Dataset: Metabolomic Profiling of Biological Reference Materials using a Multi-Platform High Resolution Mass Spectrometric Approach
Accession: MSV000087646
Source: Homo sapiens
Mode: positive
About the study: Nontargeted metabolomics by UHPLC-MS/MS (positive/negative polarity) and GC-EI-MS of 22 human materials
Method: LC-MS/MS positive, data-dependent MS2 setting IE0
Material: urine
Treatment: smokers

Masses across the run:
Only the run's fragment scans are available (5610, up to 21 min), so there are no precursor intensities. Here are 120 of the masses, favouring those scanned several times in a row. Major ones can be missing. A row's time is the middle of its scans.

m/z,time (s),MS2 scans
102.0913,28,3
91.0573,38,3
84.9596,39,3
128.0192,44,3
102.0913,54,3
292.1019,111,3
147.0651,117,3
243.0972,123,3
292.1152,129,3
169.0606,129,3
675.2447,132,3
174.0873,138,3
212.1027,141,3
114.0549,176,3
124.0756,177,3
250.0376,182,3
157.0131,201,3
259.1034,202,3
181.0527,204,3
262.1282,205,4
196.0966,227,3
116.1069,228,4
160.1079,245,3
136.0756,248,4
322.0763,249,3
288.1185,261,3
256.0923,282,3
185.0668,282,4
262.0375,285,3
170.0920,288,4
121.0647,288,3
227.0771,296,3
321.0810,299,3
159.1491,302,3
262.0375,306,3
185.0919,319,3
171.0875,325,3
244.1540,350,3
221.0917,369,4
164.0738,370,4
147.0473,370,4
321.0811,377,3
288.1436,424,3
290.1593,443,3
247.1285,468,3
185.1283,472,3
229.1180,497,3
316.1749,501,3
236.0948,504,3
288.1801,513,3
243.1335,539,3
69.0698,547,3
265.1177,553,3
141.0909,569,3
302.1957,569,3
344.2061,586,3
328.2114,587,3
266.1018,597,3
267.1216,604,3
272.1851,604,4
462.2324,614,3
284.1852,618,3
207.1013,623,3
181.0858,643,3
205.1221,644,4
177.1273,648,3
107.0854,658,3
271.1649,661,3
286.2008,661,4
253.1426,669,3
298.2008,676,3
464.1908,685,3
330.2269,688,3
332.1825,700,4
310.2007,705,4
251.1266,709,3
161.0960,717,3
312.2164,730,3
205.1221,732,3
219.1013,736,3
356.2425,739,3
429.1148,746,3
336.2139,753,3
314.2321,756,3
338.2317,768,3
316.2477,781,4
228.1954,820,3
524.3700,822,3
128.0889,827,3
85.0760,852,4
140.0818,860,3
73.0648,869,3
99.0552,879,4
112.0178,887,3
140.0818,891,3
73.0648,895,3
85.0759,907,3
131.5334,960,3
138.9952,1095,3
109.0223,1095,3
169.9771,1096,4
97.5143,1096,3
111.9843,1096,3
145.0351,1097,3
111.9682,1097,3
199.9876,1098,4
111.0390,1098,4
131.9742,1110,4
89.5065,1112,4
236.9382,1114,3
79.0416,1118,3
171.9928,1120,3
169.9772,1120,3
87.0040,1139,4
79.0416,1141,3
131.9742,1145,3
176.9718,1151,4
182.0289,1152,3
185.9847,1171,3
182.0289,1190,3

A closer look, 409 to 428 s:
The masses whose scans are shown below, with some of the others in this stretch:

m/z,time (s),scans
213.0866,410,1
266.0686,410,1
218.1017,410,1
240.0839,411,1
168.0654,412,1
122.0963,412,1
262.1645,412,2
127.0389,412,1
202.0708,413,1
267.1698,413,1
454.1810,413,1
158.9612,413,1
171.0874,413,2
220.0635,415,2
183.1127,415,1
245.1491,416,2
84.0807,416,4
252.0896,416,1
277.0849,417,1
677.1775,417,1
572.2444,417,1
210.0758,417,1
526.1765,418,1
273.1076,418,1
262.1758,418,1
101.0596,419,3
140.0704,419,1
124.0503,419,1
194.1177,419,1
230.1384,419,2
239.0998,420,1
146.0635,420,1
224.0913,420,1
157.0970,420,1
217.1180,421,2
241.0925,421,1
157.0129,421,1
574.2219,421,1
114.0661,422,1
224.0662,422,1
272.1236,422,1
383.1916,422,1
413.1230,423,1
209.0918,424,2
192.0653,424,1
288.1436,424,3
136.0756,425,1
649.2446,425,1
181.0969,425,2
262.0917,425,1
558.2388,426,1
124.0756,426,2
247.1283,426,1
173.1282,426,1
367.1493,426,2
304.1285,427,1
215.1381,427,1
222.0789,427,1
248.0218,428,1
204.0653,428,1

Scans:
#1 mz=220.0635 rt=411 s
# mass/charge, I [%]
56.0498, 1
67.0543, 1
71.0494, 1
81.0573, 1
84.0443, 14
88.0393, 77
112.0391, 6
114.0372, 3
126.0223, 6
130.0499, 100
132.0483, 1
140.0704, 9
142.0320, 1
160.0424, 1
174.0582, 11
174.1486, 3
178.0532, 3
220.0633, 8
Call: The ion is C8H14NO4S+. Class: Carboxylic acids and derivatives.
Peak assignments: 220.0633 C8H14NO4S+ precursor; 174.0582 C7H12NO2S+ loss of CH2O2; 140.0704 C7H10NO2+ loss of CH4O2S; 130.0499 C5H8NO3+ loss of C3H6OS; 126.0223 C2H8NO3S+ loss of C6H6O; 112.0391 C5H6NO2+; 88.0393 C3H6NO2+; 84.0443 C4H6NO+

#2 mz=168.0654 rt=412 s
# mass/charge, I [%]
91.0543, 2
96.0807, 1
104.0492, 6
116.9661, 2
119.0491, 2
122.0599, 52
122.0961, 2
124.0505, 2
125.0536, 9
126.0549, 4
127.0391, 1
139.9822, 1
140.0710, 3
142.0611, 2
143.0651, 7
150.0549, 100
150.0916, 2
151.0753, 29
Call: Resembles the [M+H]+ spectrum of DIBOA (O=C1C(O)Oc2ccccc2N1O, m/z 182.0448); the precursor differs by +H2 -O. (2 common, 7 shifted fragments) That gives C8H9NO3 ([M+H]+). The formula is firmer than the structure.
Peak assignments: 150.0549 C8H8NO2+ loss of H2O; 140.0710 C7H10NO2+ loss of CO; 122.0599 C7H8NO+ loss of CH2O2; 104.0492 C7H6N+ loss of CH2O2 + H2O; 91.0543 C7H7+ loss of CH3NO3

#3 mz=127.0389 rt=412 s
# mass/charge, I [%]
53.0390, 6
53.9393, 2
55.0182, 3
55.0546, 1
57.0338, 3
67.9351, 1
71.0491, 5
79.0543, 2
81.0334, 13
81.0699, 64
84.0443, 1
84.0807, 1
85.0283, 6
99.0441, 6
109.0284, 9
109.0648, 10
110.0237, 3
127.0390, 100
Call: The ion is C6H7O3+.

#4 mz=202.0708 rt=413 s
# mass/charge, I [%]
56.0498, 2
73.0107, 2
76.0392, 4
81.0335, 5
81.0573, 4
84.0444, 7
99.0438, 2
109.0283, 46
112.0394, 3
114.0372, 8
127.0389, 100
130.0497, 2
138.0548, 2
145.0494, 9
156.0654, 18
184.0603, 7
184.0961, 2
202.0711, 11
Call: The ion is C8H12NO5+.
Peak assignments: 202.0711 C8H12NO5+ precursor; 184.0603 C8H10NO4+ loss of H2O; 156.0654 C7H10NO3+ loss of CH2O2; 145.0494 C6H9O4+ loss of C2H3NO; 127.0389 C6H7O3+ loss of C2H5NO2; 109.0283 C6H5O2+ loss of C2H7NO3; 84.0444 C4H6NO+; 81.0335 C5H5O+; 76.0392 C2H6NO2+

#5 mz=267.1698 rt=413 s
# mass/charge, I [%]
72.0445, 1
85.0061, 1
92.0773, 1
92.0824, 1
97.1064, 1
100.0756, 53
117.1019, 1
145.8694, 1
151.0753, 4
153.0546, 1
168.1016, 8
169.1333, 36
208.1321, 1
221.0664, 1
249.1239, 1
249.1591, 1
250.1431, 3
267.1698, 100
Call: C14H23N2O3+; most likely C14H22N2O3 as [M+H]+. No structure assigned.
Peak assignments: 267.1698 C14H23N2O3+ precursor; 250.1431 C14H20NO3+ loss of NH3; 169.1333 C9H17N2O+ loss of C5H6O2; 168.1016 C9H14NO2+ loss of C5H9NO; 151.0753 C9H11O2+; 100.0756 C5H10NO+

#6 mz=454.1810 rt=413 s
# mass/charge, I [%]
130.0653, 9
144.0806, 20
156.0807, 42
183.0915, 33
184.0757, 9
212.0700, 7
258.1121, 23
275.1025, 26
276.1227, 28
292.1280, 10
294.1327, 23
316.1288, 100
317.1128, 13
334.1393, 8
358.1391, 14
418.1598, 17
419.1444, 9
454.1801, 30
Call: C20H28N3O9+; most likely C20H27N3O9 as [M+H]+. No structure assigned.
Peak assignments: 454.1801 C20H28N3O9+ precursor; 419.1444 C20H23N2O8+ loss of H2O + NH3; 418.1598 C20H24N3O7+ loss of 2 H2O; 358.1391 C18H20N3O5+; 334.1393 C16H20N3O5+; 317.1128 C16H17N2O5+; 316.1288 C16H18N3O4+; 294.1327 C15H20NO5+; 276.1227 C15H18NO4+; 275.1025 C14H15N2O4+; 258.1121 C15H16NO3+; 212.0700 C13H10NO2+; 184.0757 C12H10NO+; 183.0915 C12H11N2+; 156.0807 C11H10N+; 144.0806 C10H10N+; 130.0653 C9H8N+

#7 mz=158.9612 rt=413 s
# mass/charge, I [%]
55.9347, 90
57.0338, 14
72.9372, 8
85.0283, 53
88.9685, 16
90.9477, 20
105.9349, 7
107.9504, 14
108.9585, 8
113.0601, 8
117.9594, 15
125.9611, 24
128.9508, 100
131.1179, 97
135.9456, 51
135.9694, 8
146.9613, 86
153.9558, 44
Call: Likely inorganic or metal-containing ion.

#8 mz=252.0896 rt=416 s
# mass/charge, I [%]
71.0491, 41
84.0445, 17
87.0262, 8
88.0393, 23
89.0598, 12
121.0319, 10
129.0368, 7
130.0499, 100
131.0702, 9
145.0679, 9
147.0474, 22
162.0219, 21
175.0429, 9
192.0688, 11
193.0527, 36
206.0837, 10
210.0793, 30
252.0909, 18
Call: Tentatively N-Acetyl-S- (3,4-dihydroxybutyl)-cysteine, CC(=O)NC(CSCCC(O)CO)C(=O)O or a related isomer (C9H17NO5S, [M+H]+). Class: Carboxylic acids and derivatives.
Peak assignments: 252.0909 C9H18NO5S+ precursor; 210.0793 C7H16NO4S+ loss of C2H2O; 206.0837 C8H16NO3S+ loss of CH2O2; 193.0527 C7H13O4S+ loss of C2H5NO; 192.0688 C7H14NO3S+ loss of C2H4O2; 175.0429 C7H11O3S+ loss of C2H7NO2; 162.0219 C5H8NO3S+ loss of C4H10O2; 147.0474 C6H11O2S+; 145.0679 C7H13OS+; 131.0702 C6H11O3+; 130.0499 C5H8NO3+; 129.0368 C6H9OS+; 121.0319 C4H9O2S+; 89.0598 C4H9O2+; 88.0393 C3H6NO2+; 87.0262 C4H7S+; 84.0445 C4H6NO+; 71.0491 C4H7O+
Possible structures for C9H17NO5S [M+H]+ (probability): N-Acetyl-S- (3,4-dihydroxybutyl)-cysteine, CC(=O)NC(CSCCC(O)CO)C(=O)O 0.19; other 0.81

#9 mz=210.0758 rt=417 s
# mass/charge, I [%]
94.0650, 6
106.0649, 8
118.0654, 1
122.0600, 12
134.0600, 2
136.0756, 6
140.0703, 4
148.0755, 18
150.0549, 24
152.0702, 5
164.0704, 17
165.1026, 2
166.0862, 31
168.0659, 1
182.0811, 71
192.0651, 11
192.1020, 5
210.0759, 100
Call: The ion is C10H12NO4+.
Peak assignments: 210.0759 C10H12NO4+ precursor; 192.0651 C10H10NO3+ loss of H2O; 182.0811 C9H12NO3+ loss of CO; 166.0862 C9H12NO2+ loss of CO2; 164.0704 C9H10NO2+ loss of CH2O2; 152.0702 C8H10NO2+ loss of C2H2O2; 150.0549 C8H8NO2+ loss of C2H4O2; 148.0755 C9H10NO+ loss of CH2O3; 140.0703 C7H10NO2+ loss of C3H2O2; 136.0756 C8H10NO+ loss of C2H2O3; 122.0600 C7H8NO+ loss of C3H4O3; 106.0649 C7H8N+; 94.0650 C6H8N+

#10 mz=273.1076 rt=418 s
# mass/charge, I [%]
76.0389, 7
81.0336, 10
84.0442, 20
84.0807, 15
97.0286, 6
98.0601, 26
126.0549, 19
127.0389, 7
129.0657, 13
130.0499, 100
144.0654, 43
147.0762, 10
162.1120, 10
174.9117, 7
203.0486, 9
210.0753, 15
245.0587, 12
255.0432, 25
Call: C11H17N2O6+; most likely C11H16N2O6 as [M+H]+. No structure assigned. Class: Carboxylic acids and derivatives.
Peak assignments: 210.0753 C10H12NO4+ loss of CH5NO2; 147.0762 C5H11N2O3+; 144.0654 C6H10NO3+; 130.0499 C5H8NO3+; 129.0657 C5H9N2O2+; 127.0389 C6H7O3+; 126.0549 C6H8NO2+; 98.0601 C5H8NO+; 97.0286 C5H5O2+; 84.0807 C5H10N+; 84.0442 C4H6NO+; 81.0336 C5H5O+; 76.0389 C2H6NO2+
Possible structures for C11H16N2O6 [M+H]+ (probability): NC(=O)CCC(NC(=O)C=CCCC(=O)O)C(=O)O (in silico) 0.16; CC#CC(O)C(NC(=O)CCC(N)C(=O)O)C(=O)O 0.07; other 0.77

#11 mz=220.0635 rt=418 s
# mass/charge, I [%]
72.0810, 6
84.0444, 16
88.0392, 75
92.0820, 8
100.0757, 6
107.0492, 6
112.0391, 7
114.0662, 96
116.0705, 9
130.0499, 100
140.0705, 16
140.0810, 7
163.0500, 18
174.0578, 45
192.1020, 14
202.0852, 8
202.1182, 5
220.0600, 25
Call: C8H14NO4S+; most likely C8H13NO4S as [M+H]+. No structure assigned. Class: Carboxylic acids and derivatives.
Peak assignments: 174.0578 C7H12NO2S+ loss of CH2O2; 140.0705 C7H10NO2+ loss of CH4O2S; 130.0499 C5H8NO3+ loss of C3H6OS; 112.0391 C5H6NO2+; 107.0492 C7H7O+; 100.0757 C5H10NO+; 88.0392 C3H6NO2+; 84.0444 C4H6NO+; 72.0810 C4H10N+

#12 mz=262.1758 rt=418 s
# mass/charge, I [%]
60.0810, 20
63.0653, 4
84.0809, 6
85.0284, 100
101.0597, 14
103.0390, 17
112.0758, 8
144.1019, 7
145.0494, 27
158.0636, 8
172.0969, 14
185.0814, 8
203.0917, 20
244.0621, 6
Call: The ion is C11H24N3O4+. This ion alone may not settle the call.
Peak assignments: 172.0969 C8H14NO3+ loss of C3H10N2O; 145.0494 C6H9O4+; 144.1019 C7H14NO2+; 112.0758 C6H10NO+; 103.0390 C4H7O3+; 101.0597 C5H9O2+; 85.0284 C4H5O2+; 84.0809 C5H10N+; 60.0810 C3H10N+

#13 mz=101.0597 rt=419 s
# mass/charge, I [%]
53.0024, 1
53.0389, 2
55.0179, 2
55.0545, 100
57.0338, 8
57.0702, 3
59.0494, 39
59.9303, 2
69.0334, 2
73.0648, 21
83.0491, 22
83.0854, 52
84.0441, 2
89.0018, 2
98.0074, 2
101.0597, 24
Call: C5H9O2+; most likely C5H8O2 as [M+H]+. No structure assigned.
Peak assignments: 101.0597 C5H9O2+ precursor; 83.0491 C5H7O+ loss of H2O; 73.0648 C4H9O+ loss of CO; 59.0494 C3H7O+ loss of C2H2O; 57.0338 C3H5O+ loss of C2H4O; 55.0545 C4H7+ loss of CH2O2
Possible structures for C5H8O2 [M+H]+ (probability): Methyl methacrylate, C=C(C)C(=O)OC 0.26; Tiglic acid, CC=C(C)C(=O)O 0.05; other 0.69

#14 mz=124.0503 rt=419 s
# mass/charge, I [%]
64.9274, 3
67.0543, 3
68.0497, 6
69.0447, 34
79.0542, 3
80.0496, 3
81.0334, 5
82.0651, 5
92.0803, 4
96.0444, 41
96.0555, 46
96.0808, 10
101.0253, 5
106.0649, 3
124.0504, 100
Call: The ion is C5H6N3O+.
Peak assignments: 124.0504 C5H6N3O+ precursor; 96.0555 C4H6N3+ loss of CO; 69.0447 C3H5N2+ loss of C2HNO; 68.0497 C4H6N+ loss of CN2O

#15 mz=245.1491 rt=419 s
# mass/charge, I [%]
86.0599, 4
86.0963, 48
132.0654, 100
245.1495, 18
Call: [M+H]+ of C11H20N2O4; probably CC(C)CC(N)C(=O)N1CC(O)CC1C(=O)O or a near isomer. Class: Carboxylic acids and derivatives.
Peak assignments: 245.1495 C11H21N2O4+ precursor; 132.0654 C5H10NO3+; 86.0963 C5H12N+

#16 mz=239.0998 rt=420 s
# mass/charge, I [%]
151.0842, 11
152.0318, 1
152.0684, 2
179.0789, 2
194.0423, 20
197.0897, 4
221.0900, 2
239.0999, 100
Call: C9H16N2NaO4+; most likely C9H16N2O4 as [M+Na]+. No structure assigned. Class: Carboxylic acids and derivatives.
Peak assignments: 239.0999 C9H16N2NaO4+ precursor; 221.0900 C9H14N2NaO3+ loss of H2O; 197.0897 C7H14N2NaO3+ loss of C2H2O; 194.0423 C7H9NNaO4+ loss of C2H7N; 179.0789 C7H12N2NaO2+ loss of C2H4O2; 152.0684 C6H11NNaO2+ loss of C3H5NO2; 152.0318 C5H7NNaO3+ loss of C4H9NO; 151.0842 C6H12N2NaO+ loss of C3H4O3
Possible structures for C9H16N2O4 [M+Na]+ (probability): N-acetyltheanine, CCNC(=O)CCC(NC(C)=O)C(=O)O 0.18; other 0.82

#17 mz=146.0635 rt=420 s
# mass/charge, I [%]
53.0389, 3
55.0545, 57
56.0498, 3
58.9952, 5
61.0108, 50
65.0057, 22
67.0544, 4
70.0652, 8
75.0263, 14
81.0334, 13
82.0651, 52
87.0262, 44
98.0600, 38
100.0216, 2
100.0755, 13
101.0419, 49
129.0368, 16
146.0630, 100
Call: The ion is C6H12NOS+. Class: Sulfoxides.
Peak assignments: 146.0630 C6H12NOS+ precursor; 129.0368 C6H9OS+ loss of NH3; 101.0419 C5H9S+ loss of CH3NO; 100.0755 C5H10NO+ loss of CH2S; 100.0216 C4H6NS+ loss of C2H6O; 98.0600 C5H8NO+ loss of CH4S; 87.0262 C4H7S+ loss of C2H5NO; 82.0651 C5H8N+ loss of CH4OS; 81.0334 C5H5O+; 75.0263 C3H7S+ loss of C3H5NO; 70.0652 C4H8N+ loss of C2H4OS; 67.0544 C5H7+ loss of CH5NOS; 65.0057 CH5OS+ loss of C5H7N; 61.0108 C2H5S+ loss of C4H7NO; 58.9952 C2H3S+ loss of C4H9NO; 56.0498 C3H6N+ loss of C3H6OS; 55.0545 C4H7+ loss of C2H5NOS; 53.0389 C4H5+ loss of C2H7NOS

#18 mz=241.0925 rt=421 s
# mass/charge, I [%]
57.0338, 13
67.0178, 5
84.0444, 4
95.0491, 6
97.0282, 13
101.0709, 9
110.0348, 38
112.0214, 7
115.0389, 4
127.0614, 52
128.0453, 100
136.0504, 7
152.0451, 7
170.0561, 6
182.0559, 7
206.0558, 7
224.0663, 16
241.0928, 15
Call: The ion is C9H13N4O4+.
Peak assignments: 241.0928 C9H13N4O4+ precursor; 224.0663 C9H10N3O4+ loss of NH3; 206.0558 C9H8N3O3+ loss of H2O + NH3; 182.0559 C7H8N3O3+ loss of C2H5NO; 170.0561 C6H8N3O3+ loss of C3H5NO; 152.0451 C6H6N3O2+ loss of C3H7NO2; 136.0504 C6H6N3O+; 128.0453 C4H6N3O2+; 127.0614 C4H7N4O+; 110.0348 C4H4N3O+; 101.0709 C4H9N2O+; 97.0282 C5H5O2+; 95.0491 C6H7O+; 84.0444 C4H6NO+; 67.0178 C4H3O+; 57.0338 C3H5O+

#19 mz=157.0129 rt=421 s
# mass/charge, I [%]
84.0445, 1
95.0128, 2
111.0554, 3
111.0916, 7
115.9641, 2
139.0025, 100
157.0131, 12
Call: The ion is C6H5O5+.

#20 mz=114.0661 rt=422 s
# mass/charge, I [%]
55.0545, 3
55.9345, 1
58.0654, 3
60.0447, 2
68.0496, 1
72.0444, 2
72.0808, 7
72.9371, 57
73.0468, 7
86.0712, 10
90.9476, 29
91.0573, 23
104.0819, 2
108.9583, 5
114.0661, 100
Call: Tentative composition C4H8N3O+. Possibly formed in the source.

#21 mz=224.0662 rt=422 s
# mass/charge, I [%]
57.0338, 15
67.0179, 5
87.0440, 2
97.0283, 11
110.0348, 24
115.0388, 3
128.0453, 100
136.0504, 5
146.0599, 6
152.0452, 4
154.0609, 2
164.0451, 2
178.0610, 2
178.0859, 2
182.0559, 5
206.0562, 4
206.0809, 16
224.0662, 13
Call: The ion is C9H10N3O4+.
Peak assignments: 224.0662 C9H10N3O4+ precursor; 182.0559 C7H8N3O3+ loss of C2H2O; 136.0504 C6H6N3O+ loss of C3H4O3; 128.0453 C4H6N3O2+ loss of C5H4O2; 110.0348 C4H4N3O+; 97.0283 C5H5O2+; 67.0179 C4H3O+; 57.0338 C3H5O+

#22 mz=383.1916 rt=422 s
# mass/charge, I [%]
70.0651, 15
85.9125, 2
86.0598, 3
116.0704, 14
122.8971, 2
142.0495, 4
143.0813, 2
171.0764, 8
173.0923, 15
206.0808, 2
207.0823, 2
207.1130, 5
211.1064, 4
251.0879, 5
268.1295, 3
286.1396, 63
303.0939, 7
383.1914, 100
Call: C17H27N4O6+; most likely C17H26N4O6 as [M+H]+. No structure assigned.
Peak assignments: 383.1914 C17H27N4O6+ precursor; 286.1396 C12H20N3O5+ loss of C5H7NO; 268.1295 C12H18N3O4+; 207.1130 C11H15N2O2+; 173.0923 C7H13N2O3+; 171.0764 C7H11N2O3+; 142.0495 C6H8NO3+; 116.0704 C5H10NO2+; 86.0598 C4H8NO+; 70.0651 C4H8N+
Possible structures for C17H26N4O6 [M+H]+ (probability): O=C(O)C1CCCN1C(=O)CNC(=O)C1CC(O)CN1C(=O)C1CCCN1 (in silico) 0.20; other 0.80

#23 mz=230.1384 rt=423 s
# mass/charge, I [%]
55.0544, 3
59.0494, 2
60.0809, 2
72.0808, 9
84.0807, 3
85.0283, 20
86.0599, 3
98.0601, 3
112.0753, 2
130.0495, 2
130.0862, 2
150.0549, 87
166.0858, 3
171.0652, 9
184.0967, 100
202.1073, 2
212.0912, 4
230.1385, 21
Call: The ion is C11H20NO4+.
Peak assignments: 230.1385 C11H20NO4+ precursor; 184.0967 C9H14NO3+ loss of C2H6O; 171.0652 C8H11O4+ loss of C3H9N; 150.0549 C8H8NO2+; 85.0283 C4H5O2+; 72.0808 C4H10N+

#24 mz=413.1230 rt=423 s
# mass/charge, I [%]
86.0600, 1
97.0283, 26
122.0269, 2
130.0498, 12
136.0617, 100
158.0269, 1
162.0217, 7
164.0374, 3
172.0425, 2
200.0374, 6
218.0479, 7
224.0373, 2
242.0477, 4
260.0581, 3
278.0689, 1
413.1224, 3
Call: C15H21N6O6S+; most likely C15H20N6O6S as [M+H]+. No structure assigned. Class: 5'-deoxyribonucleosides.
Peak assignments: 413.1224 C15H21N6O6S+ precursor; 242.0477 C10H12NO4S+; 218.0479 C8H12NO4S+; 200.0374 C8H10NO3S+; 162.0217 C5H8NO3S+; 136.0617 C5H6N5+; 130.0498 C5H8NO3+; 97.0283 C5H5O2+
Possible structures for C15H20N6O6S [M+H]+ (probability): CC(=O)NC(CSCC1OC(n2cnc3c(N)ncnc32)C(O)C1O)C(=O)O (in silico) 0.22; other 0.78

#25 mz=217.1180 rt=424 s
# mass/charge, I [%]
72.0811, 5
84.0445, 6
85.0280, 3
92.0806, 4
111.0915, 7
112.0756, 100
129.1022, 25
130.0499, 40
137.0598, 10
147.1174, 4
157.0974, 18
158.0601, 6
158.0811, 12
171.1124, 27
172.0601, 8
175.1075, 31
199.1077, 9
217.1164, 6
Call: Elutes with scan 16, and together they fit one molecule, C9H16N2O4, as [M+Na]+ there and [M+H]+ here. Tentatively N-acetyltheanine, CCNC(=O)CCC(NC(C)=O)C(=O)O (C9H16N2O4, [M+H]+). Class: Carboxylic acids and derivatives.
Peak assignments: 217.1164 C9H17N2O4+ precursor; 199.1077 C9H15N2O3+ loss of H2O; 175.1075 C7H15N2O3+ loss of C2H2O; 172.0601 C7H10NO4+ loss of C2H7N; 171.1124 C8H15N2O2+ loss of CH2O2; 158.0811 C7H12NO3+ loss of C2H5NO; 157.0974 C7H13N2O2+ loss of C2H4O2; 137.0598 C8H9O2+; 130.0499 C5H8NO3+ loss of C4H9NO; 129.1022 C6H13N2O+ loss of C3H4O3; 112.0756 C6H10NO+; 111.0915 C6H11N2+; 84.0445 C4H6NO+; 72.0811 C4H10N+
Possible structures for C9H16N2O4 [M+H]+ (probability): N-acetyltheanine, CCNC(=O)CCC(NC(C)=O)C(=O)O 0.51; other 0.49

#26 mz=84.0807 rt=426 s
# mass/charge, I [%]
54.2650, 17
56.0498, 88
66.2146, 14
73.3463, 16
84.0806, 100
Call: The ion is C5H10N+. A better scan would help confirm this.
Peak assignments: 84.0806 C5H10N+ precursor; 56.0498 C3H6N+ loss of C2H4

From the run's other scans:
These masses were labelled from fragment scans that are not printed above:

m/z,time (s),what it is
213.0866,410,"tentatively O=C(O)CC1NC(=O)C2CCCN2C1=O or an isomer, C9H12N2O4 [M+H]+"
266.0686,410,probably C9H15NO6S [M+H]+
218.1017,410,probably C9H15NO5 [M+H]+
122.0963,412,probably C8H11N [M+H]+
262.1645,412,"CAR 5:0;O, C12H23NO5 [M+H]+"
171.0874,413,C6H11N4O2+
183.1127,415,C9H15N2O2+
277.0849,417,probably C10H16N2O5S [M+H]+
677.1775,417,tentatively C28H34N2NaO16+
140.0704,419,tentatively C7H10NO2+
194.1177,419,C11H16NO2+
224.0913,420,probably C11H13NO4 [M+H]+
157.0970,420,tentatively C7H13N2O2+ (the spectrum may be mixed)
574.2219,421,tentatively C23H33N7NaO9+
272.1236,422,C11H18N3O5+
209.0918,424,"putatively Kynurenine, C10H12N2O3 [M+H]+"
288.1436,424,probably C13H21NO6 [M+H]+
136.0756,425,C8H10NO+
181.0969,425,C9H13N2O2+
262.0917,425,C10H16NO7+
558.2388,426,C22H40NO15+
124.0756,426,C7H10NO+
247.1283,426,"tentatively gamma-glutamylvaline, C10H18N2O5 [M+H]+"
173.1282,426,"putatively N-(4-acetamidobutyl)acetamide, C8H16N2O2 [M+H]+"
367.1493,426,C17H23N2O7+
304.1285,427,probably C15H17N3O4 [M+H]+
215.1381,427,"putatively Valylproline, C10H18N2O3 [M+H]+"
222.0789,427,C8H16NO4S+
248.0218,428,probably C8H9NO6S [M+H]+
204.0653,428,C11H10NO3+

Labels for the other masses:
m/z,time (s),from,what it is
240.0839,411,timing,probably [M+Na]+ of the molecule that gives 218.1017 (C9H15NO5)
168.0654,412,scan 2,probably C8H9NO3 [M+H]+
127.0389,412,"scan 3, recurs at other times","probably C6H7O3+ (perhaps background, or a peak's tail)"
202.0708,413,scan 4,C8H12NO5+
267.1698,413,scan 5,probably C14H22N2O3 [M+H]+
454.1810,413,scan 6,probably C20H27N3O9 [M+H]+
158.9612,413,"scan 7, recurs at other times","probably an inorganic or metal-containing ion (perhaps background, or a peak's tail)"
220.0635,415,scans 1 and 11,probably C8H13NO4S [M+H]+
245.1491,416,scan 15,"likely CC(C)CC(N)C(=O)N1CC(O)CC1C(=O)O or an isomer, C11H20N2O4 [M+H]+"
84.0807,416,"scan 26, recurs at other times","probably C5H10N+ (perhaps background, or a peak's tail)"
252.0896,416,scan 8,"tentatively N-Acetyl-S- (3,4-dihydroxybutyl)-cysteine or an isomer, C9H17NO5S [M+H]+"
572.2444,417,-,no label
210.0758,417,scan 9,C10H12NO4+
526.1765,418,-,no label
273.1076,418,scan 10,probably C11H16N2O6 [M+H]+
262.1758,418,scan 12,probably C11H24N3O4+
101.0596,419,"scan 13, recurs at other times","probably C5H8O2 [M+H]+ (perhaps background, or a peak's tail)"
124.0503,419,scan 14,C5H6N3O+
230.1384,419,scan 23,C11H20NO4+
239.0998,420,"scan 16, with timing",probably [M+Na]+ of the molecule that gives 217.1180 (tentatively N-acetyltheanine)
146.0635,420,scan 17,C6H12NOS+
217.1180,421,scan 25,"tentatively N-acetyltheanine, C9H16N2O4 [M+H]+"
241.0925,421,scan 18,C9H13N4O4+
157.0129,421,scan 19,C6H5O5+
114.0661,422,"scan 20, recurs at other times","tentatively C4H8N3O+ (perhaps background, or a peak's tail)"
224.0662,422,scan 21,C9H10N3O4+
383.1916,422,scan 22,probably C17H26N4O6 [M+H]+
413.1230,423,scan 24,probably C15H20N6O6S [M+H]+
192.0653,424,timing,probably [M+H-NH3]+ of the molecule that gives 209.0918 (putatively Kynurenine)
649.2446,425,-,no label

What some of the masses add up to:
- At 410 s, 2 masses probably come from one molecule, C9H15NO5: 218.1017 [M+H]+ and 240.0839 [M+Na]+.
- At 421 s, 2 masses probably come from one molecule, tentatively N-acetyltheanine (C9H16N2O4): 217.1180 [M+H]+ and 239.0998 [M+Na]+.
- At 424 s, 2 masses probably come from one molecule, putatively Kynurenine (C10H12N2O3): 209.0918 [M+H]+ and 192.0653 [M+H-NH3]+.